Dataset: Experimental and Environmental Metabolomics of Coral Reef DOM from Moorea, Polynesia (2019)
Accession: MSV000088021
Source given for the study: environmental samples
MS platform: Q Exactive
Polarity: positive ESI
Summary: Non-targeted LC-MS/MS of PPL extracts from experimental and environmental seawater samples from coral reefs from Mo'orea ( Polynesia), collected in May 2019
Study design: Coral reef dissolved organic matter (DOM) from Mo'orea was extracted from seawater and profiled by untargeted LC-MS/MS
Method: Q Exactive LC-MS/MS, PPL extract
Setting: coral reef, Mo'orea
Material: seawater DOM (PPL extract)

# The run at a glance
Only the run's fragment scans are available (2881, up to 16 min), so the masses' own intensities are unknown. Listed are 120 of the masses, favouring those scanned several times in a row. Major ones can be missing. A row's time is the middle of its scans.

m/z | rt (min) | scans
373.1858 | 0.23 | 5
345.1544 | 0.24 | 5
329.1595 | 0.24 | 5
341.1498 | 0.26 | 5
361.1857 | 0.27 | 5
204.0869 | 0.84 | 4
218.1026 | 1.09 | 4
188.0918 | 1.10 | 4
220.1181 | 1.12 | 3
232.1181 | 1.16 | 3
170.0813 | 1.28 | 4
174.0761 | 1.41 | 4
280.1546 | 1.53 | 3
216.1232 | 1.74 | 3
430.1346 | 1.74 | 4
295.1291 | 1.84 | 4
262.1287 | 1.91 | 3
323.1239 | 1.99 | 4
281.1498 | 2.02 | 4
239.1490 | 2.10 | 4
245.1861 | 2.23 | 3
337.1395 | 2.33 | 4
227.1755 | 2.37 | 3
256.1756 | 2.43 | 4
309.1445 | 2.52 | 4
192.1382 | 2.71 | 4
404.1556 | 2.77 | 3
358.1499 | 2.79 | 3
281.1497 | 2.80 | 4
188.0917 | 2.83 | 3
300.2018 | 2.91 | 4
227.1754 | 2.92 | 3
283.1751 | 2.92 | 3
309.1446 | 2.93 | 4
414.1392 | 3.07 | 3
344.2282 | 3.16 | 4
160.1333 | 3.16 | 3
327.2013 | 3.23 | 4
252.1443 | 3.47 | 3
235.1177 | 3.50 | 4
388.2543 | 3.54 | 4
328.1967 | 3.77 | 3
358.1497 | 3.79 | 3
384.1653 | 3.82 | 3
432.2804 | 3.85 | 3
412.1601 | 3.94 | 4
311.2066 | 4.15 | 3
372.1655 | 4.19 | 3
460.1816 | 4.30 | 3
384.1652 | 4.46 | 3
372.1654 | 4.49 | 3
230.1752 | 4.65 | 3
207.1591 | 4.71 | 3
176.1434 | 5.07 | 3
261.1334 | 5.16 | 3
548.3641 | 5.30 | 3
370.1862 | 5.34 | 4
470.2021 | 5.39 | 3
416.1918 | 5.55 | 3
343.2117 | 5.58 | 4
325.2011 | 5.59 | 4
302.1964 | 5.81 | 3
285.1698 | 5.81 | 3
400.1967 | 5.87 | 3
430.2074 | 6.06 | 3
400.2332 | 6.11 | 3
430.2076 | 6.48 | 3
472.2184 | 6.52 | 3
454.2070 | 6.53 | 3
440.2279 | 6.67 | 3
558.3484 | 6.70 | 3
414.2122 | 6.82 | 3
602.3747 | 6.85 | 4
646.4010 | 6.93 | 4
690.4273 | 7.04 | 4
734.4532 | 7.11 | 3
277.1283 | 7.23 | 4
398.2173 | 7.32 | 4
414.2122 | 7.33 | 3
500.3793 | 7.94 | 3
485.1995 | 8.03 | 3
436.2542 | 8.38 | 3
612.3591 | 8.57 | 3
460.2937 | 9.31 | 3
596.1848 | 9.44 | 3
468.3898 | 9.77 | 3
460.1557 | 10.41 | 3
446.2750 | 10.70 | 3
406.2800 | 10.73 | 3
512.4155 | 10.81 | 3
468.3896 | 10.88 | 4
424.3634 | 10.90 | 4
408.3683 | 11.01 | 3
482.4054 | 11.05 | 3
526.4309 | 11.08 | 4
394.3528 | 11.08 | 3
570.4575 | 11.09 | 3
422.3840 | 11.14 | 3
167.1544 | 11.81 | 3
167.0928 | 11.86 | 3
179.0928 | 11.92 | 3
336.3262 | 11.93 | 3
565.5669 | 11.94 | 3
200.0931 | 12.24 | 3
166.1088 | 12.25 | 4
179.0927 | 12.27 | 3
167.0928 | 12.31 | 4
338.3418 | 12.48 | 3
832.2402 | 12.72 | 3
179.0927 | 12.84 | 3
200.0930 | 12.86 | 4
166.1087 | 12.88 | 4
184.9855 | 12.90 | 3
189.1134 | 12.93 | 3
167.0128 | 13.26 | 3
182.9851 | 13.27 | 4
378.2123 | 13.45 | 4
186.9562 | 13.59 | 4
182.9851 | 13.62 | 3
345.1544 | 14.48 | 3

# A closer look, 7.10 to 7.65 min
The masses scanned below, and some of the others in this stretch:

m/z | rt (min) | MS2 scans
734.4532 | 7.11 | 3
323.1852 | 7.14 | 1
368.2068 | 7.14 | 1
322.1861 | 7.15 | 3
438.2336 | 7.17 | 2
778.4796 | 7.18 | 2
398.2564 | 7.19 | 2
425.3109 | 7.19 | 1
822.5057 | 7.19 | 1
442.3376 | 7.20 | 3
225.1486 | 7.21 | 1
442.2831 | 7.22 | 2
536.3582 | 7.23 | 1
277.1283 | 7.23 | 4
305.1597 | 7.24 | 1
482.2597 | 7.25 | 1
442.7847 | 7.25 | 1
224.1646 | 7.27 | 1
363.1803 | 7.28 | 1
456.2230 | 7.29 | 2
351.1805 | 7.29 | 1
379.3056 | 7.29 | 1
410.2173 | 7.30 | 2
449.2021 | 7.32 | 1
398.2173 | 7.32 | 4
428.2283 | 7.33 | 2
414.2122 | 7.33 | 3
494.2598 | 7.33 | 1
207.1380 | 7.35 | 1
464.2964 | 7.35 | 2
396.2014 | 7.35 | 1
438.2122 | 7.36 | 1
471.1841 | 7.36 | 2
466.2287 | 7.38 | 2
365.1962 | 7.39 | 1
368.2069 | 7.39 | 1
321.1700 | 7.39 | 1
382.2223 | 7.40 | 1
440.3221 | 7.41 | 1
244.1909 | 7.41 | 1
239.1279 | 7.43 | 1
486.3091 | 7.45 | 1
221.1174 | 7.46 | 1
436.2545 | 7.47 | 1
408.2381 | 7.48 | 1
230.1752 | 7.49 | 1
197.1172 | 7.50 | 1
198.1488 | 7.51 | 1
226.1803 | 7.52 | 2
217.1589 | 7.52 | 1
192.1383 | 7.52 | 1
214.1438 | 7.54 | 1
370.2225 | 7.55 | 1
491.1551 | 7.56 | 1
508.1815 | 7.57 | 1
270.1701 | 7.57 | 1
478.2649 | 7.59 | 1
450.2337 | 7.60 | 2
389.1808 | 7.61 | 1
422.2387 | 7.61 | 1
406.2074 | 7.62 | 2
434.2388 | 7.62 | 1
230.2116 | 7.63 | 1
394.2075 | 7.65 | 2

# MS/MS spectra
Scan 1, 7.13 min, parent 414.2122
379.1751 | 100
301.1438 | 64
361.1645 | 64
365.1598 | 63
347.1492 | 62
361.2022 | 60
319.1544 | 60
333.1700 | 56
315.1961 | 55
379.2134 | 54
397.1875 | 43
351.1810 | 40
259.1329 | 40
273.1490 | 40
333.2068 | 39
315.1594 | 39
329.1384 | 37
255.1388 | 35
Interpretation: C20H32NO8+; most likely C20H28O8 as [M+NH4]+. No structure assigned.
Fragment ions: 255.1388 = C17H19O2+; 273.1490 = C17H21O3+; 301.1438 = C18H21O4+; 315.1594 = C19H23O4+; 319.1544 = C18H23O5+; 329.1384 = C19H21O5+; 333.1700 = C19H25O5+; 347.1492 = C19H23O6+; 351.1810 = C19H27O6+ loss of CH5NO2; 361.1645 = C20H25O6+ loss of 2 H2O + NH3; 365.1598 = C19H25O7+; 379.1751 = C20H27O7+ loss of H2O + NH3

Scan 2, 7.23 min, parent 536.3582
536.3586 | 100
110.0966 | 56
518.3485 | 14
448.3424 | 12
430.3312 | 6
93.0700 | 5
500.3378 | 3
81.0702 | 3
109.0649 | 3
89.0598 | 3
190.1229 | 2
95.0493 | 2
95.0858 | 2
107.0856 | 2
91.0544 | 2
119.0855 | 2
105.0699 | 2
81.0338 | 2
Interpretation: The ion is C30H50NO7+.
Fragment ions: 81.0702 = C6H9+; 93.0700 = C7H9+; 109.0649 = C7H9O+; 110.0966 = C7H12N+; 190.1229 = C12H16NO+; 430.3312 = C27H44NO3+; 448.3424 = C27H46NO4+ loss of C3H4O3; 500.3378 = C30H46NO5+ loss of 2 H2O; 518.3485 = C30H48NO6+ loss of H2O; 536.3586 = C30H50NO7+ (precursor)

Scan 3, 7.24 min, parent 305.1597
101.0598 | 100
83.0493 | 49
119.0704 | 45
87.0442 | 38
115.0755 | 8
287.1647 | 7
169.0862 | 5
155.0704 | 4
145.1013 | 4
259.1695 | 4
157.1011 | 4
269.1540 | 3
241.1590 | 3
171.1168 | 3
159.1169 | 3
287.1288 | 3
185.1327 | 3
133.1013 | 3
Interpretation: C14H25O7+; most likely C14H24O7 as [M+H]+. No structure assigned.
Fragment ions: 83.0493 = C5H7O+; 87.0442 = C4H7O2+; 101.0598 = C5H9O2+; 115.0755 = C6H11O2+; 119.0704 = C5H11O3+; 169.0862 = C9H13O3+

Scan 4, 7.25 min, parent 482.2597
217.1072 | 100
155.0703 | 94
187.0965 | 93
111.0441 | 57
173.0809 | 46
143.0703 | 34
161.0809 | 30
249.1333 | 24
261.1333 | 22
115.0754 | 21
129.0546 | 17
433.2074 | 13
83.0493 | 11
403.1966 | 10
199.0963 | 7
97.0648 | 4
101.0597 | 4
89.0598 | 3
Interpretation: C21H40NO11+; most likely C21H36O11 as [M+NH4]+. No structure assigned.
Fragment ions: 83.0493 = C5H7O+; 97.0648 = C6H9O+; 101.0597 = C5H9O2+; 111.0441 = C6H7O2+; 115.0754 = C6H11O2+; 129.0546 = C6H9O3+; 143.0703 = C7H11O3+; 155.0703 = C8H11O3+; 161.0809 = C7H13O4+; 173.0809 = C8H13O4+; 187.0965 = C9H15O4+; 199.0963 = C10H15O4+; 217.1072 = C10H17O5+; 249.1333 = C11H21O6+; 261.1333 = C12H21O6+; 403.1966 = C19H31O9+; 433.2074 = C20H33O10+

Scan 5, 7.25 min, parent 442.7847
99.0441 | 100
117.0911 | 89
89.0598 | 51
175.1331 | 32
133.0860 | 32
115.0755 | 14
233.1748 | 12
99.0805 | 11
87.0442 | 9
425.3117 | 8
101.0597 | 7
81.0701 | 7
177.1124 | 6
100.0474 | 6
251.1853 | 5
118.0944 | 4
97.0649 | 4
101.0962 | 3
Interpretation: Small ions: 133.0860 C6H13O3+, 117.0911 C6H13O2+, 115.0755 C6H11O2+, 101.0597 C5H9O2+, 99.0805 C6H11O+, 99.0441 C5H7O2+, 89.0598 C4H9O2+, 87.0442 C4H7O2+, 81.0701 C6H9+.

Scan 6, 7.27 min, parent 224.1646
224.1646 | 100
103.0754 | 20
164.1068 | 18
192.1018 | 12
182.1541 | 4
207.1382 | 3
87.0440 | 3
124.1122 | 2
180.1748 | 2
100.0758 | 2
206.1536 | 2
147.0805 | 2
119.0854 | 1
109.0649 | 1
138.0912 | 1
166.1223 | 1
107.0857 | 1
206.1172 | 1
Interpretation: The ion is C13H22NO2+.
Fragment ions: 87.0440 = C4H7O2+; 100.0758 = C5H10NO+; 103.0754 = C5H11O2+; 107.0857 = C8H11+; 109.0649 = C7H9O+; 119.0854 = C9H11+; 124.1122 = C8H14N+; 138.0912 = C8H12NO+ loss of C5H10O; 147.0805 = C10H11O+; 164.1068 = C10H14NO+ loss of C3H8O; 166.1223 = C10H16NO+ loss of C3H6O; 180.1748 = C12H22N+ loss of CO2; 182.1541 = C11H20NO+ loss of C2H2O; 206.1536 = C13H20NO+ loss of H2O; 207.1382 = C13H19O2+ loss of NH3; 224.1646 = C13H22NO2+ (precursor)

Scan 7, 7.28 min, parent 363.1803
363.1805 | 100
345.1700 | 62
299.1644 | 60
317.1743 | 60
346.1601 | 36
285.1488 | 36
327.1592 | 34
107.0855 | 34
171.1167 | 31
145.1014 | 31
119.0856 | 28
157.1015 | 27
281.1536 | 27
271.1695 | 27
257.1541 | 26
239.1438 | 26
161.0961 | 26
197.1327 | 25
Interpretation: The ion is C20H27O6+.
Fragment ions: 107.0855 = C8H11+; 119.0856 = C9H11+; 145.1014 = C11H13+; 157.1015 = C12H13+; 161.0961 = C11H13O+; 171.1167 = C13H15+; 197.1327 = C15H17+; 239.1438 = C17H19O+; 257.1541 = C17H21O2+; 271.1695 = C18H23O2+ loss of C2H4O4; 281.1536 = C19H21O2+; 285.1488 = C18H21O3+ loss of C2H6O3; 299.1644 = C19H23O3+ loss of CH2O2 + H2O; 317.1743 = C19H25O4+ loss of CH2O2; 327.1592 = C20H23O4+ loss of 2 H2O; 345.1700 = C20H25O5+ loss of H2O; 363.1805 = C20H27O6+ (precursor)

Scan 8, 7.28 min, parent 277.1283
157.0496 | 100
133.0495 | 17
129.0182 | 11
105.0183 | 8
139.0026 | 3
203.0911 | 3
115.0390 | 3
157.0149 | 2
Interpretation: Triethyl citrate, C12H20O7, [M+H]+, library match (level 2). SMILES CCOC(=O)CC(O)(CC(=O)OCC)C(=O)OCC. Belongs to Carboxylic acids and derivatives.
Fragment ions: 105.0183 = C3H5O4+; 115.0390 = C5H7O3+; 129.0182 = C5H5O4+; 133.0495 = C5H9O4+; 157.0496 = C7H9O4+; 203.0911 = C9H15O5+ loss of C3H6O2

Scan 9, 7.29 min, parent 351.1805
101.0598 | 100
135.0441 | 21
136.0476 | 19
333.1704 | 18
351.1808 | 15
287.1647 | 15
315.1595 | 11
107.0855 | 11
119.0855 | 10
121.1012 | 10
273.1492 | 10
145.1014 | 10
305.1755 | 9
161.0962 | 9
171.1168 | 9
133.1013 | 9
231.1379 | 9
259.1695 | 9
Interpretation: The ion is C19H27O6+.
Fragment ions: 101.0598 = C5H9O2+; 107.0855 = C8H11+; 119.0855 = C9H11+; 121.1012 = C9H13+; 133.1013 = C10H13+; 135.0441 = C8H7O2+; 145.1014 = C11H13+; 161.0962 = C11H13O+; 171.1168 = C13H15+; 231.1379 = C15H19O2+; 259.1695 = C17H23O2+ loss of C2H4O4; 273.1492 = C17H21O3+ loss of C2H6O3; 287.1647 = C18H23O3+ loss of CH2O2 + H2O; 305.1755 = C18H25O4+ loss of CH2O2; 315.1595 = C19H23O4+ loss of 2 H2O; 333.1704 = C19H25O5+ loss of H2O; 351.1808 = C19H27O6+ (precursor)

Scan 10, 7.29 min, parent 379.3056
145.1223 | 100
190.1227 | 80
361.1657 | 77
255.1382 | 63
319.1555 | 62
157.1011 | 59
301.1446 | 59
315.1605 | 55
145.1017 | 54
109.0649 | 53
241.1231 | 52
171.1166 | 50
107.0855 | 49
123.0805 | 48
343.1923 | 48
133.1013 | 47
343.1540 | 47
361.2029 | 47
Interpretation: Best ion formula, uncertain: C20H43O6+. The call may need more than this one scan.

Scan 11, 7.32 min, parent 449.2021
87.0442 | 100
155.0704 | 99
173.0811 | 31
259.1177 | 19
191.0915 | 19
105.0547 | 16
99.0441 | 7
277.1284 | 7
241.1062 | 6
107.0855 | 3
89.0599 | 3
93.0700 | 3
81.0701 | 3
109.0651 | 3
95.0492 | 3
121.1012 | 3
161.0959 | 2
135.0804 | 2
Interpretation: [M+H]+ of C20H32O11; best candidate, uncertain: CC(O)CC(=O)OC(C)CC(=O)OC(C)CC(=O)OC(C)CC(=O)OC(C)CC(=O)O. Likely class: Carboxylic acids and derivatives.
Ranked candidates: CC(O)CC(=O)OC(C)CC(=O)OC(C)CC(=O)OC(C)CC(=O)OC(C)CC(=O)O as [M+H]+ 51%; CC(O)CC(=O)OC(C)CC(=O)OCC(OC(=O)CC(C)OC(=O)CC(C)O)C(O)CO as [M+H-H2O]+ 6%; CC(O)CC(=O)OC(C)CC(=O)OCC(O)C(O)COC(=O)CC(C)OC(=O)CC(C)O as [M+H-H2O]+ 5%; CC(O)CC(=O)OC(C)CC(=O)OC(CO)C(CO)OC(=O)CC(C)OC(=O)CC(C)O as [M+H-H2O]+ 5%; CC(O)CC(=O)OCC(OC(=O)CC(C)O)C(COC(=O)CC(C)O)OC(=O)CC(C)O as [M+H-H2O]+ 4%; other 29%
Fragment ions: 87.0442 = C4H7O2+; 99.0441 = C5H7O2+; 105.0547 = C4H9O3+; 155.0704 = C8H11O3+; 173.0811 = C8H13O4+; 191.0915 = C8H15O5+; 259.1177 = C12H19O6+; 277.1284 = C12H21O7+

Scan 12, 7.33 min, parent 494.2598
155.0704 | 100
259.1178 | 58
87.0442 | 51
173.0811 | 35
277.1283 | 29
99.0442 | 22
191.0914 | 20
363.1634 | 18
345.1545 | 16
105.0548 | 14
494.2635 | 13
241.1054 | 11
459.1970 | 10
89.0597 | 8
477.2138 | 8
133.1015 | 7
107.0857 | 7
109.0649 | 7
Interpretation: C22H40NO11+; most likely C22H36O11 as [M+NH4]+. No structure assigned. Likely class: Carboxylic acids and derivatives.
Ranked candidates for C22H36O11 [M+NH4]+: CCOC(=O)CC(C)OC(=O)CC(C)OC(=O)CC(C)OC(=O)CC(C)OC(=O)CC(C)O (in silico) 13%; other 87%
Fragment ions: 87.0442 = C4H7O2+; 89.0597 = C4H9O2+; 99.0442 = C5H7O2+; 105.0548 = C4H9O3+; 107.0857 = C8H11+; 109.0649 = C7H9O+; 133.1015 = C10H13+; 155.0704 = C8H11O3+; 173.0811 = C8H13O4+; 191.0914 = C8H15O5+; 259.1178 = C12H19O6+; 277.1283 = C12H21O7+; 345.1545 = C16H25O8+; 494.2635 = C22H40NO11+ (precursor)

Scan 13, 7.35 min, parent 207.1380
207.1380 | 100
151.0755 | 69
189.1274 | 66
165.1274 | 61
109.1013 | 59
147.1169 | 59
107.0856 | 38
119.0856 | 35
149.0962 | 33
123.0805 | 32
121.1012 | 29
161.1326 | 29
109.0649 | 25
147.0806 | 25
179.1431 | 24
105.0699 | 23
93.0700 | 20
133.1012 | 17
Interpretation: The ion is C13H19O2+.
Fragment ions: 93.0700 = C7H9+; 105.0699 = C8H9+; 107.0856 = C8H11+; 109.0649 = C7H9O+ loss of C6H10O; 109.1013 = C8H13+ loss of C5H6O2; 119.0856 = C9H11+ loss of C4H8O2; 121.1012 = C9H13+ loss of C4H6O2; 123.0805 = C8H11O+ loss of C5H8O; 133.1012 = C10H13+ loss of C3H6O2; 147.0806 = C10H11O+ loss of C3H8O; 147.1169 = C11H15+ loss of C2H4O2; 149.0962 = C10H13O+ loss of C3H6O; 151.0755 = C9H11O2+ loss of C4H8; 161.1326 = C12H17+ loss of CH2O2; 165.1274 = C11H17O+ loss of C2H2O; 179.1431 = C12H19O+ loss of CO; 189.1274 = C13H17O+ loss of H2O; 207.1380 = C13H19O2+ (precursor)

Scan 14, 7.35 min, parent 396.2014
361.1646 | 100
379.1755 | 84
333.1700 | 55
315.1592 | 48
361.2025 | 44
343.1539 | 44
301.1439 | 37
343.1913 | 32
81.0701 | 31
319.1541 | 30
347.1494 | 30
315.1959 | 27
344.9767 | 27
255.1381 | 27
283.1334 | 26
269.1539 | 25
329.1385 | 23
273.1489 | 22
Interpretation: C20H30NO7+; most likely C20H26O7 as [M+NH4]+. No structure assigned.
Fragment ions: 81.0701 = C6H9+; 255.1381 = C17H19O2+; 269.1539 = C18H21O2+; 273.1489 = C17H21O3+; 283.1334 = C18H19O3+; 301.1439 = C18H21O4+; 315.1592 = C19H23O4+; 319.1541 = C18H23O5+ loss of C2H7NO2; 329.1385 = C19H21O5+; 333.1700 = C19H25O5+ loss of CH5NO2; 343.1539 = C20H23O5+ loss of 2 H2O + NH3; 347.1494 = C19H23O6+; 361.1646 = C20H25O6+ loss of H2O + NH3; 379.1755 = C20H27O7+ loss of NH3

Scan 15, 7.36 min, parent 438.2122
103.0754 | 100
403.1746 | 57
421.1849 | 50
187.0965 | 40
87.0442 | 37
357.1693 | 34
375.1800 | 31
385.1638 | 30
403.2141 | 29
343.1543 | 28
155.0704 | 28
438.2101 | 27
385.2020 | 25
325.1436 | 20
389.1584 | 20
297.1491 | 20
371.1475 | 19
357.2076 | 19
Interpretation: C22H32NO8+; most likely C22H28O8 as [M+NH4]+. No structure assigned.
Fragment ions: 87.0442 = C4H7O2+; 103.0754 = C5H11O2+; 155.0704 = C8H11O3+; 187.0965 = C9H15O4+; 297.1491 = C19H21O3+; 325.1436 = C20H21O4+; 343.1543 = C20H23O5+; 357.1693 = C21H25O5+; 375.1800 = C21H27O6+ loss of CH5NO2; 385.1638 = C22H25O6+ loss of 2 H2O + NH3; 403.1746 = C22H27O7+ loss of H2O + NH3; 421.1849 = C22H29O8+ loss of NH3; 438.2101 = C22H32NO8+ (precursor)

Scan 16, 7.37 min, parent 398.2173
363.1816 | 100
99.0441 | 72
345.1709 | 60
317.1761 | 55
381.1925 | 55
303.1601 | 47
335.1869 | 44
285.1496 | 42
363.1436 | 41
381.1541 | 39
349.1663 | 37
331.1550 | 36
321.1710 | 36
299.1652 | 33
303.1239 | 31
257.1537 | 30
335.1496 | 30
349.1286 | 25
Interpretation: C20H32NO7+; most likely C20H28O7 as [M+NH4]+. No structure assigned.
Fragment ions: 99.0441 = C5H7O2+; 257.1537 = C17H21O2+; 285.1496 = C18H21O3+; 299.1652 = C19H23O3+; 303.1601 = C18H23O4+; 331.1550 = C19H23O5+; 335.1496 = C18H23O6+; 345.1709 = C20H25O5+ loss of 2 H2O + NH3

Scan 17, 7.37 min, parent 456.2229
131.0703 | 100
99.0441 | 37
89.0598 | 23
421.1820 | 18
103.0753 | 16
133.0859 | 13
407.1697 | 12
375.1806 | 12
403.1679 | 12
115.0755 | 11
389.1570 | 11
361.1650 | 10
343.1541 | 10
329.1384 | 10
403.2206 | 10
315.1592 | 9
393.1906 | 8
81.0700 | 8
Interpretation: C22H34NO9+; most likely C22H30O9 as [M+NH4]+. No structure assigned.
Fragment ions: 81.0700 = C6H9+; 89.0598 = C4H9O2+; 99.0441 = C5H7O2+; 103.0753 = C5H11O2+; 115.0755 = C6H11O2+; 131.0703 = C6H11O3+; 133.0859 = C6H13O3+; 315.1592 = C19H23O4+; 329.1384 = C19H21O5+; 343.1541 = C20H23O5+; 361.1650 = C20H25O6+; 375.1806 = C21H27O6+; 393.1906 = C21H29O7+ loss of CH5NO2; 407.1697 = C21H27O8+

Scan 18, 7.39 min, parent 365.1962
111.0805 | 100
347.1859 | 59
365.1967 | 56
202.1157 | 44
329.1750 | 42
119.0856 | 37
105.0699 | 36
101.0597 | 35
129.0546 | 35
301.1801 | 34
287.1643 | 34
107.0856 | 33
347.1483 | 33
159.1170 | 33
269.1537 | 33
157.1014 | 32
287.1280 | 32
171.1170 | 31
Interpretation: C20H29O6+; most likely C20H28O6 as [M+H]+. No structure assigned.
Fragment ions: 101.0597 = C5H9O2+; 105.0699 = C8H9+; 107.0856 = C8H11+; 111.0805 = C7H11O+; 119.0856 = C9H11+; 129.0546 = C6H9O3+; 157.1014 = C12H13+; 159.1170 = C12H15+; 171.1170 = C13H15+; 269.1537 = C18H21O2+; 287.1280 = C17H19O4+; 287.1643 = C18H23O3+ loss of C2H6O3; 301.1801 = C19H25O3+ loss of CH2O2 + H2O; 329.1750 = C20H25O4+ loss of 2 H2O; 347.1859 = C20H27O5+ loss of H2O; 365.1967 = C20H29O6+ (precursor)

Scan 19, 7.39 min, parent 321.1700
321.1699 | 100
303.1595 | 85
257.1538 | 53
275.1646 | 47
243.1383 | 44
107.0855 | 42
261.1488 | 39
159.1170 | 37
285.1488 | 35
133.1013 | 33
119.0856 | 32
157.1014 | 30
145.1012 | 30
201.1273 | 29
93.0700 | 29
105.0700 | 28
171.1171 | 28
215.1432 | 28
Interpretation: The ion is C18H25O5+.
Fragment ions: 93.0700 = C7H9+; 105.0700 = C8H9+; 107.0855 = C8H11+; 119.0856 = C9H11+; 133.1013 = C10H13+; 145.1012 = C11H13+; 157.1014 = C12H13+; 159.1170 = C12H15+; 171.1171 = C13H15+; 201.1273 = C14H17O+; 215.1432 = C15H19O+; 243.1383 = C16H19O2+ loss of C2H6O3; 257.1538 = C17H21O2+ loss of CH2O2 + H2O; 261.1488 = C16H21O3+ loss of C2H4O2; 275.1646 = C17H23O3+ loss of CH2O2; 285.1488 = C18H21O3+ loss of 2 H2O; 303.1595 = C18H23O4+ loss of H2O; 321.1699 = C18H25O5+ (precursor)

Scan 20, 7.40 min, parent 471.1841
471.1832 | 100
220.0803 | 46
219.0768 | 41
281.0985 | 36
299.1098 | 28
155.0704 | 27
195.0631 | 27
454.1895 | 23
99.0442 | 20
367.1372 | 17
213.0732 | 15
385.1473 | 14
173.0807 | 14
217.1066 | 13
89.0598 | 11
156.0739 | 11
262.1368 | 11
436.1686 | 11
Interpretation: Appears at about the same time as scan 11, and the two masses fit one molecule, C20H32O11, as [M+H]+ there and [M+Na]+ here. That would make the ion C20H32NaO11+.
Ranked candidates for C20H32O11 [M+Na]+: CC(O)CC(=O)OC(C)CC(=O)OC(C)CC(=O)OC(C)CC(=O)OC(C)CC(=O)O 34%; COCOC(C=CC(=O)O)C(C)OC(=O)C=CC(OCOC)C(C)OC(=O)CC(C)O 3%; other 63%
Fragment ions: 89.0598 = C4H9O2+; 99.0442 = C5H7O2+; 155.0704 = C8H11O3+; 173.0807 = C8H13O4+; 195.0631 = C8H12NaO4+; 213.0732 = C8H14NaO5+; 217.1066 = C10H17O5+; 299.1098 = C12H20NaO7+; 367.1372 = C16H24NaO8+; 385.1473 = C16H26NaO9+ loss of C4H6O2; 471.1832 = C20H32NaO11+ (precursor)

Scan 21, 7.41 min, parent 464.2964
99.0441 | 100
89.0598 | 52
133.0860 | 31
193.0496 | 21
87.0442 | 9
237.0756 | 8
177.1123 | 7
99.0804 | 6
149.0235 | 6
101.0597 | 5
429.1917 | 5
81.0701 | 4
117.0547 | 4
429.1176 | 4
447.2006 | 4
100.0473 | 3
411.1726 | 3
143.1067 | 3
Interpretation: Small ions: 133.0860 C6H13O3+, 101.0597 C5H9O2+, 99.0804 C6H11O+, 99.0441 C5H7O2+, 89.0598 C4H9O2+, 87.0442 C4H7O2+. Formula candidates: C21H42N3O8+ 0.19.

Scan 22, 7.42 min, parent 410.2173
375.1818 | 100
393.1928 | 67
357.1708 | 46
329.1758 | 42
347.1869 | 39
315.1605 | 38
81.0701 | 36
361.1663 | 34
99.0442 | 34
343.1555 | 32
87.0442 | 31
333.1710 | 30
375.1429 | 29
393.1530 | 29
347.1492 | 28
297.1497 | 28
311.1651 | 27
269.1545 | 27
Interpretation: C21H32NO7+; most likely C21H28O7 as [M+NH4]+. No structure assigned.
Fragment ions: 81.0701 = C6H9+; 87.0442 = C4H7O2+; 99.0442 = C5H7O2+; 269.1545 = C18H21O2+; 311.1651 = C20H23O3+; 329.1758 = C20H25O4+; 347.1492 = C19H23O6+; 357.1708 = C21H25O5+ loss of 2 H2O + NH3

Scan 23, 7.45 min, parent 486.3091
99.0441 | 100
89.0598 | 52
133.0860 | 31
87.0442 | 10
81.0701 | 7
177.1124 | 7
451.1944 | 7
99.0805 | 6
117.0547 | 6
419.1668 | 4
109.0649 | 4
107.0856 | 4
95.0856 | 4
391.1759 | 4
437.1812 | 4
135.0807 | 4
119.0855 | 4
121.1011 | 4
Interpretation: Small ions: 133.0860 C6H13O3+, 117.0547 C5H9O3+, 99.0805 C6H11O+, 99.0441 C5H7O2+, 89.0598 C4H9O2+, 87.0442 C4H7O2+, 81.0701 C6H9+.

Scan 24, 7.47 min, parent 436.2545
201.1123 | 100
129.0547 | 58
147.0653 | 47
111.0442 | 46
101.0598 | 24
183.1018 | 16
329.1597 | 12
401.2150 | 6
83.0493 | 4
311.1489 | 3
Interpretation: [M+NH4]+ of C20H34O9; best candidate, uncertain: (AA-BD)2 linear, O=C(O)CCCCC(=O)OCCCCOC(=O)CCCCC(=O)OCCCCO.
Ranked candidates for C20H34O9 [M+NH4]+: (AA-BD)2 linear, O=C(O)CCCCC(=O)OCCCCOC(=O)CCCCC(=O)OCCCCO 63%; other 37%
Fragment ions: 83.0493 = C5H7O+; 101.0598 = C5H9O2+; 111.0442 = C6H7O2+; 129.0547 = C6H9O3+; 147.0653 = C6H11O4+; 183.1018 = C10H15O3+; 201.1123 = C10H17O4+

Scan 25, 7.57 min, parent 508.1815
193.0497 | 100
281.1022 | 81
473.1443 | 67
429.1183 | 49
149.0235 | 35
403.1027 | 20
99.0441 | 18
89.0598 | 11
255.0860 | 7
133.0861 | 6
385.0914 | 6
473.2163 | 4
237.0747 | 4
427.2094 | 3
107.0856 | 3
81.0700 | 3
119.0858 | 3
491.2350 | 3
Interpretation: Tentatively O=C(OCCO)c1ccc(C(=O)OCCOC(=O)c2ccc(C(=O)OCCOCCO)cc2)cc1 or a related isomer (C24H26O11, [M+NH4]+).
Ranked candidates for C24H26O11 [M+NH4]+: O=C(OCCO)c1ccc(C(=O)OCCOC(=O)c2ccc(C(=O)OCCOCCO)cc2)cc1 14%; other 86%
Fragment ions: 89.0598 = C4H9O2+; 99.0441 = C5H7O2+; 133.0861 = C6H13O3+; 149.0235 = C8H5O3+; 193.0497 = C10H9O4+; 255.0860 = C12H15O6+; 281.1022 = C14H17O6+; 403.1027 = C20H19O9+; 429.1183 = C22H21O9+; 473.1443 = C24H25O10+ loss of H2O + NH3

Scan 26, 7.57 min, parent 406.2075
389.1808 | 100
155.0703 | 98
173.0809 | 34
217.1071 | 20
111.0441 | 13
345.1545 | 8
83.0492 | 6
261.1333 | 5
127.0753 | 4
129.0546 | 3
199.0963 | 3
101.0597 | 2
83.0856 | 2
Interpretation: [M+NH4]+ of C18H28O9; best candidate, uncertain: 1,4,7,14,17-pentaoxacyclotricosane-8,13,18,23-tetrone, O=C1CCCCC(=O)OCCOC(=O)CCCCC(=O)OCCOCCO1. Likely class: Carboxylic acids and derivatives.
Ranked candidates for C18H28O9 [M+NH4]+: 1,4,7,14,17-pentaoxacyclotricosane-8,13,18,23-tetrone, O=C1CCCCC(=O)OCCOC(=O)CCCCC(=O)OCCOCCO1 64%; other 36%
Fragment ions: 83.0492 = C5H7O+; 111.0441 = C6H7O2+; 127.0753 = C7H11O2+; 155.0703 = C8H11O3+; 173.0809 = C8H13O4+; 217.1071 = C10H17O5+; 261.1333 = C12H21O6+; 345.1545 = C16H25O8+ loss of C2H7NO; 389.1808 = C18H29O9+ loss of NH3

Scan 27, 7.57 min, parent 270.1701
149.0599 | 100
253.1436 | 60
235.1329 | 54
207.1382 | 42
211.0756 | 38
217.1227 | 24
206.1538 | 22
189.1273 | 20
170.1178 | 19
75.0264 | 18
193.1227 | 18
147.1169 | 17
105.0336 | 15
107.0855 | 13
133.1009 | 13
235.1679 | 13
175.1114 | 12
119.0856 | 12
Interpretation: The ion is C14H24NO4+.
Fragment ions: 105.0336 = C7H5O+; 107.0855 = C8H11+; 119.0856 = C9H11+; 133.1009 = C10H13+; 147.1169 = C11H15+; 170.1178 = C9H16NO2+; 175.1114 = C12H15O+; 189.1273 = C13H17O+; 193.1227 = C12H17O2+ loss of C2H7NO2; 206.1538 = C13H20NO+ loss of CH2O2 + H2O; 207.1382 = C13H19O2+ loss of CH5NO2; 217.1227 = C14H17O2+ loss of 2 H2O + NH3; 235.1329 = C14H19O3+ loss of H2O + NH3; 253.1436 = C14H21O4+ loss of NH3

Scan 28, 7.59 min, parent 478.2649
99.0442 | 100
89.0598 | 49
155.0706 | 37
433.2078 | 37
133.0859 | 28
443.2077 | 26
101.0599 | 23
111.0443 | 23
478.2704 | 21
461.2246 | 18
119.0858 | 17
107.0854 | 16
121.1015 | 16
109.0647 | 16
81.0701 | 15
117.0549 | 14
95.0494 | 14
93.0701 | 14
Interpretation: C22H40NO10+; most likely C22H36O10 as [M+NH4]+. No structure assigned. A better scan would help confirm this.
Fragment ions: 81.0701 = C6H9+; 89.0598 = C4H9O2+; 93.0701 = C7H9+; 95.0494 = C6H7O+; 99.0442 = C5H7O2+; 101.0599 = C5H9O2+; 107.0854 = C8H11+; 109.0647 = C7H9O+; 111.0443 = C6H7O2+; 117.0549 = C5H9O3+; 119.0858 = C9H11+; 121.1015 = C9H13+; 133.0859 = C6H13O3+; 155.0706 = C8H11O3+; 433.2078 = C20H33O10+ loss of C2H7N; 478.2704 = C22H40NO10+ (precursor)

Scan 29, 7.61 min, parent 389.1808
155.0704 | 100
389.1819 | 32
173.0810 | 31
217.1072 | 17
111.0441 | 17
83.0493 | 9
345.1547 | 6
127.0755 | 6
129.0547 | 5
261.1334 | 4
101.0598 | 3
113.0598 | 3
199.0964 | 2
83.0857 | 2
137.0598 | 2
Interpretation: Elutes with scan 26, and together they fit one molecule, C18H28O9, as [M+NH4]+ there and [M+H]+ here. So this ion is probably C18H29O9+.
Fragment ions: 83.0493 = C5H7O+; 111.0441 = C6H7O2+; 127.0755 = C7H11O2+; 129.0547 = C6H9O3+; 155.0704 = C8H11O3+; 173.0810 = C8H13O4+; 217.1072 = C10H17O5+; 345.1547 = C16H25O8+ loss of C2H4O; 389.1819 = C18H29O9+ (precursor)

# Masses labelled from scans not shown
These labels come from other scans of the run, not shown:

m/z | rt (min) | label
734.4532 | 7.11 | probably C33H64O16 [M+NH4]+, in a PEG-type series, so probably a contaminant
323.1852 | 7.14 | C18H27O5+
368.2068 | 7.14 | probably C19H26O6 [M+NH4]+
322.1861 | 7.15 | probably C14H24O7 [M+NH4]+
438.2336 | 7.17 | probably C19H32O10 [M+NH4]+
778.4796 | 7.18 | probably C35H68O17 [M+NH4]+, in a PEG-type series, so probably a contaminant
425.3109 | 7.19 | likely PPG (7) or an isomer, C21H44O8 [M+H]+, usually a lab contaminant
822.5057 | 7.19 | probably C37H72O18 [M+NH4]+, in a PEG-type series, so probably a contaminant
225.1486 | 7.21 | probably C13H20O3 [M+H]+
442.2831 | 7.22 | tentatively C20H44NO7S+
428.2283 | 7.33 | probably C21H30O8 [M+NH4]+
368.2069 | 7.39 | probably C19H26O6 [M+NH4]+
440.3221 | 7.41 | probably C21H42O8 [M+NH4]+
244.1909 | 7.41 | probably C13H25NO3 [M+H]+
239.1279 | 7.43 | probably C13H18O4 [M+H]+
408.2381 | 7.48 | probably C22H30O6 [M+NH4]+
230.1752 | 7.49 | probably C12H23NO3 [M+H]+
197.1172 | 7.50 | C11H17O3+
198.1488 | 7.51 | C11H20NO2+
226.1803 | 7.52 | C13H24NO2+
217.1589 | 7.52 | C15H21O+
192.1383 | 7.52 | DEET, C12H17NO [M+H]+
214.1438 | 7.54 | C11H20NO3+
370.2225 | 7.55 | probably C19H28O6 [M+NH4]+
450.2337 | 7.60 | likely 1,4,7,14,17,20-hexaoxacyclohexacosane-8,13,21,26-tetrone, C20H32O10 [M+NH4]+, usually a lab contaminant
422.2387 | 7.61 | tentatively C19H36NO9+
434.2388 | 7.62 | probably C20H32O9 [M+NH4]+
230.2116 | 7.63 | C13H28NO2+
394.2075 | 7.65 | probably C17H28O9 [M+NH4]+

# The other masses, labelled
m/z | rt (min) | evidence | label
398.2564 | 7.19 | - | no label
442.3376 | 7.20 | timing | probably [M+NH4]+ of the molecule that gives 425.3109 (likely PPG (7) or an isomer), usually a lab contaminant
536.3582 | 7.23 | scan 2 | C30H50NO7+
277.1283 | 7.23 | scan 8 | putatively Triethyl citrate, C12H20O7 [M+H]+, usually a lab contaminant
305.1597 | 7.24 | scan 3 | probably C14H24O7 [M+H]+
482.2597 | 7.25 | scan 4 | probably C21H36O11 [M+NH4]+
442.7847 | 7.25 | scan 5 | no label
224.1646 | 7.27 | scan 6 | C13H22NO2+
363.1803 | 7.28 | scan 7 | C20H27O6+
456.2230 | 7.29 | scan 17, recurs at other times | probably C22H30O9 [M+NH4]+ (perhaps background, or a peak's tail)
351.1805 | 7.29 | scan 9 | C19H27O6+
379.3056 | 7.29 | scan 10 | tentatively C20H43O6+
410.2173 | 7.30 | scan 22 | probably C21H28O7 [M+NH4]+
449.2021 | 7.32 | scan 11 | tentatively CC(O)CC(=O)OC(C)CC(=O)OC(C)CC(=O)OC(C)CC(=O)OC(C)CC(=O)O, C20H32O11 [M+H]+
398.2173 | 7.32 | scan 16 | probably C20H28O7 [M+NH4]+
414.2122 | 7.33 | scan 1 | probably C20H28O8 [M+NH4]+
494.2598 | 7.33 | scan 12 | probably C22H36O11 [M+NH4]+
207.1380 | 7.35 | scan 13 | C13H19O2+
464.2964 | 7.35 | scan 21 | no label
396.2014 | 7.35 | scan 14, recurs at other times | probably C20H26O7 [M+NH4]+ (perhaps background, or a peak's tail)
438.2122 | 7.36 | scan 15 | probably C22H28O8 [M+NH4]+
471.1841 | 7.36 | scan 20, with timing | probably [M+Na]+ of the molecule that gives 449.2021 (C20H32O11)
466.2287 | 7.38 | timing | probably [M+NH4]+ of the molecule that gives 449.2021 (C20H32O11)
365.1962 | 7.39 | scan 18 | probably C20H28O6 [M+H]+
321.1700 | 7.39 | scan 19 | C18H25O5+
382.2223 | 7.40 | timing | probably [M+NH4]+ of the molecule that gives 365.1962 (C20H28O6)
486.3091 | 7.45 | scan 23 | no label
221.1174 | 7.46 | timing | probably [M+H-H2O]+ of the molecule that gives 239.1279 (C13H18O4)
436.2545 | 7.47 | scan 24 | tentatively (AA-BD)2 linear, C20H34O9 [M+NH4]+, usually a lab contaminant
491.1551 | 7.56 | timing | probably [M+H]+ of the molecule that gives 508.1815 (C24H26O11), usually a lab contaminant
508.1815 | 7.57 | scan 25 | tentatively O=C(OCCO)c1ccc(C(=O)OCCOC(=O)c2ccc(C(=O)OCCOCCO)cc2)cc1 or an isomer, C24H26O11 [M+NH4]+, usually a lab contaminant
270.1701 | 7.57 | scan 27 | C14H24NO4+
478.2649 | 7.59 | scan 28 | probably C22H36O10 [M+NH4]+
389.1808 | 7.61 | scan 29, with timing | probably [M+H]+ of the molecule that gives 406.2074 (C18H28O9), usually a lab contaminant
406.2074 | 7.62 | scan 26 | tentatively 1,4,7,14,17-pentaoxacyclotricosane-8,13,18,23-tetrone, C18H28O9 [M+NH4]+, usually a lab contaminant

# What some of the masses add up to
- At 7.19 min, 2 masses probably come from one molecule, likely PPG (7) or an isomer (C21H44O8), usually a lab contaminant: 425.3109 [M+H]+ and 442.3376 [M+NH4]+.
- At 7.32 min, 3 masses probably come from one molecule, tentatively CC(O)CC(=O)OC(C)CC(=O)OC(C)CC(=O)OC(C)CC(=O)OC(C)CC(=O)O (C20H32O11): 449.2021 [M+H]+, 471.1841 [M+Na]+ and 466.2287 [M+NH4]+.
- At 7.39 min, 2 masses probably come from one molecule, C20H28O6: 365.1962 [M+H]+ and 382.2223 [M+NH4]+.
- At 7.43 min, 2 masses probably come from one molecule, C13H18O4: 239.1279 [M+H]+ and 221.1174 [M+H-H2O]+.
- At 7.57 min, 2 masses probably come from one molecule, tentatively O=C(OCCO)c1ccc(C(=O)OCCOC(=O)c2ccc(C(=O)OCCOCCO)cc2)cc1 or an isomer (C24H26O11), usually a lab contaminant: 508.1815 [M+NH4]+ and 491.1551 [M+H]+.
- At 7.62 min, 2 masses probably come from one molecule, tentatively 1,4,7,14,17-pentaoxacyclotricosane-8,13,18,23-tetrone (C18H28O9), usually a lab contaminant: 406.2074 [M+NH4]+ and 389.1808 [M+H]+.